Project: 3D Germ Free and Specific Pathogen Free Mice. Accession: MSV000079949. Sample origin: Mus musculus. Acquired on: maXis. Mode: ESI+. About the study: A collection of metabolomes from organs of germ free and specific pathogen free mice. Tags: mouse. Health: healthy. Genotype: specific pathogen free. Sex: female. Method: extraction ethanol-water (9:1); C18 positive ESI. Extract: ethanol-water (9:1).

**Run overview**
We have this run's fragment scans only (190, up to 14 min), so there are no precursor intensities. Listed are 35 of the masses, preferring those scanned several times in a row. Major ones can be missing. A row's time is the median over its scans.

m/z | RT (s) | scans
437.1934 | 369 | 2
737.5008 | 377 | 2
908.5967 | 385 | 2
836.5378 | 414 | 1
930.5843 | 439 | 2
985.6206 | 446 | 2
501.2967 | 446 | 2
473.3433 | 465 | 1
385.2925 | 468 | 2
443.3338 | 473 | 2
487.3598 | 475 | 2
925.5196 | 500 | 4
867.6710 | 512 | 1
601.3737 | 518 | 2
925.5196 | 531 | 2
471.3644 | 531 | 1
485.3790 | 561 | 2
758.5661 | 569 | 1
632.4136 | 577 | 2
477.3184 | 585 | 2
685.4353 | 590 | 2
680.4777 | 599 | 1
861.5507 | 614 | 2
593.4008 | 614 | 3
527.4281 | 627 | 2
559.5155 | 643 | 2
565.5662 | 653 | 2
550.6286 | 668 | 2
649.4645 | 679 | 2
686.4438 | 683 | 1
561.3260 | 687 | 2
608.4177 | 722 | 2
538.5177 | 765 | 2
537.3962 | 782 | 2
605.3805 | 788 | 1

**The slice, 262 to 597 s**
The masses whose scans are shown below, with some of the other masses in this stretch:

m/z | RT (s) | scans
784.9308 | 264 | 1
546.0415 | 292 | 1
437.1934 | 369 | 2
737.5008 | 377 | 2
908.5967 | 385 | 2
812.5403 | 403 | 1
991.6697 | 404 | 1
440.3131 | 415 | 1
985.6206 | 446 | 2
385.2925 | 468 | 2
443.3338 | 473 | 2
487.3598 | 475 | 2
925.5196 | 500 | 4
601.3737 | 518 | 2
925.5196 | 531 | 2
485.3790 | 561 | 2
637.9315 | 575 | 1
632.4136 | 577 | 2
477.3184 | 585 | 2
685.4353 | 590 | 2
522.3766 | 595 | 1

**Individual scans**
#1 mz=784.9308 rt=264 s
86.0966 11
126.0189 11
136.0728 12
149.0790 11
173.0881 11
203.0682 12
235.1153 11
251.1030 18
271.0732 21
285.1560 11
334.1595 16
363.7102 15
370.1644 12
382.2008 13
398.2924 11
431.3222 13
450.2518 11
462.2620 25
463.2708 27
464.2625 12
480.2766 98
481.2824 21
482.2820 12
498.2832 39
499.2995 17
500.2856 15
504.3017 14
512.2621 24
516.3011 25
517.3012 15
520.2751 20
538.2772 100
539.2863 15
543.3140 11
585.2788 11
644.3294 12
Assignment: By mass alone: 126.0189 C5H4NO3+, 86.0966 C5H12N+. No formula scored well. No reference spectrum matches.

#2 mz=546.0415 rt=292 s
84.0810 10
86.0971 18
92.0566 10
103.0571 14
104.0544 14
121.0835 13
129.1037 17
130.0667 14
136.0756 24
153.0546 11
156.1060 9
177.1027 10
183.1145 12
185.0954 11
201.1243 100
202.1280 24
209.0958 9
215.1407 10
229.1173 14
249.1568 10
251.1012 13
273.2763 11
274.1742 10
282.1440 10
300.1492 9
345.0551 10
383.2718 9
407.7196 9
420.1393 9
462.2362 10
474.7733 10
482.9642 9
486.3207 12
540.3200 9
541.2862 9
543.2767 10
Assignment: By mass alone: 86.0971 C5H12N+, 84.0810 C5H10N+. Possible markers: 86.0971 (leucine or isoleucine immonium). No formula scored well. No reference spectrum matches.

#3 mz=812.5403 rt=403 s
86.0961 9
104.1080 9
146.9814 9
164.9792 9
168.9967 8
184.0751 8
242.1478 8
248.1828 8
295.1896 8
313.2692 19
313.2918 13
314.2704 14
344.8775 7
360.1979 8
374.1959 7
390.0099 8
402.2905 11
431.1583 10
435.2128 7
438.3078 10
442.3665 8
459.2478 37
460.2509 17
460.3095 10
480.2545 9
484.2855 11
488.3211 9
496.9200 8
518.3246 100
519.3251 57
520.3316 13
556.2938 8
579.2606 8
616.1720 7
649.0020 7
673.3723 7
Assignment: Best ion formula, uncertain: C44H79NO10P+. This spectrum alone may not be enough to confirm it. Confidence 0.53.

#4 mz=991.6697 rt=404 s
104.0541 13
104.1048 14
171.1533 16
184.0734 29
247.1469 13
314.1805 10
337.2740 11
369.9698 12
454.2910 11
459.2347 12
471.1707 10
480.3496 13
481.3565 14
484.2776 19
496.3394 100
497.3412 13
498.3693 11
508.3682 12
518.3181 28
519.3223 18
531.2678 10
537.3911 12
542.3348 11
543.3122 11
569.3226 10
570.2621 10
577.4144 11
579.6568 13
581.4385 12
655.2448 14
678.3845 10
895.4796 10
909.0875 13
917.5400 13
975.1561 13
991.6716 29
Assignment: Composition C48H101N2O14P2+; not identified further. This scan alone may not settle the call. Confidence 0.95.

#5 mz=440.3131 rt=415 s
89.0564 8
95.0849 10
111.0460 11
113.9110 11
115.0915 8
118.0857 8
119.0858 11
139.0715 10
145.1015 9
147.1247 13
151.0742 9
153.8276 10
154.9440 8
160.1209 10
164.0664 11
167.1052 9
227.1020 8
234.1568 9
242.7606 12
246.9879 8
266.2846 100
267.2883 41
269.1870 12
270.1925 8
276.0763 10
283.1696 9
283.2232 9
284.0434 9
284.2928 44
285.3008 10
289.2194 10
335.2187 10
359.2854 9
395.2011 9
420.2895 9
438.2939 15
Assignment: By mass alone: 147.1247 C5H15N4O+, 145.1015 C11H13+, 119.0858 C9H11+, 118.0857 C5H12NO2+, 95.0849 C7H11+. No formula scored well. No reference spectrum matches.

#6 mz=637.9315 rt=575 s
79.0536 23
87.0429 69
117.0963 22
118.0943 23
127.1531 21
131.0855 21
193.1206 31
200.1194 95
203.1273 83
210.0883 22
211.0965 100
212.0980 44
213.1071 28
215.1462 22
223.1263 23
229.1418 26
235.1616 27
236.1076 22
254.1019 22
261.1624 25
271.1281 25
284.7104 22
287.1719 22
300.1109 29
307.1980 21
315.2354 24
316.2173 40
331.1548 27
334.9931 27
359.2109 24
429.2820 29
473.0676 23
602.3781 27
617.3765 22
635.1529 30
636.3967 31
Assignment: By mass alone: 131.0855 C10H11+, 79.0536 C6H7+. No formula scored well. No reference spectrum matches.

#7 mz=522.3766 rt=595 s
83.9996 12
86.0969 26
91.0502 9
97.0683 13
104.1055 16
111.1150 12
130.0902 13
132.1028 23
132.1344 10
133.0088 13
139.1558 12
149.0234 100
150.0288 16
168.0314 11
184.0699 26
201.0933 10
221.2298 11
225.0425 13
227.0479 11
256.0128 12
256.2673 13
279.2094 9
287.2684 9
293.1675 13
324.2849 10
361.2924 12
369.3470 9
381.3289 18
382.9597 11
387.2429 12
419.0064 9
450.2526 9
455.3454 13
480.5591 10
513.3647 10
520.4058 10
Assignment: Best ion formula, uncertain: C30H52NO6+. Some main peaks are unassigned, so the spectrum may be mixed.

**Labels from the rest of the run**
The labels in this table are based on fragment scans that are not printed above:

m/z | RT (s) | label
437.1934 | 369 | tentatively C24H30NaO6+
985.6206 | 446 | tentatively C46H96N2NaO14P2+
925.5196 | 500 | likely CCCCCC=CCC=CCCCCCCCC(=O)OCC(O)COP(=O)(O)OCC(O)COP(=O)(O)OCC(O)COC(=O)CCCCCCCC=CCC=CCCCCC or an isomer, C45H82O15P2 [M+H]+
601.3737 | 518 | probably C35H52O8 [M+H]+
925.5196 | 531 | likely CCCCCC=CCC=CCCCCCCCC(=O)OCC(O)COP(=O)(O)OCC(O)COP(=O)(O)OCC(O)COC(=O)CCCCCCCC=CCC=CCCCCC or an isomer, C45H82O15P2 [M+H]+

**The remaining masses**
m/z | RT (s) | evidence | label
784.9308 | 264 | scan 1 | no label
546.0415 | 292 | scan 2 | no label
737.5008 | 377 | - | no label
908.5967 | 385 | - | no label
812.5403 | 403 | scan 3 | tentatively C44H79NO10P+
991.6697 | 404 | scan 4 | probably C48H101N2O14P2+
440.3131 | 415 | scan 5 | no label
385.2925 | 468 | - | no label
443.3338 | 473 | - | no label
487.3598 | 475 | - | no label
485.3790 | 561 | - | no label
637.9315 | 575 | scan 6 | no label
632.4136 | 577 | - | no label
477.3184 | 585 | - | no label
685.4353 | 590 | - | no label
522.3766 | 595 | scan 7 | tentatively C30H52NO6+ (the spectrum may be mixed)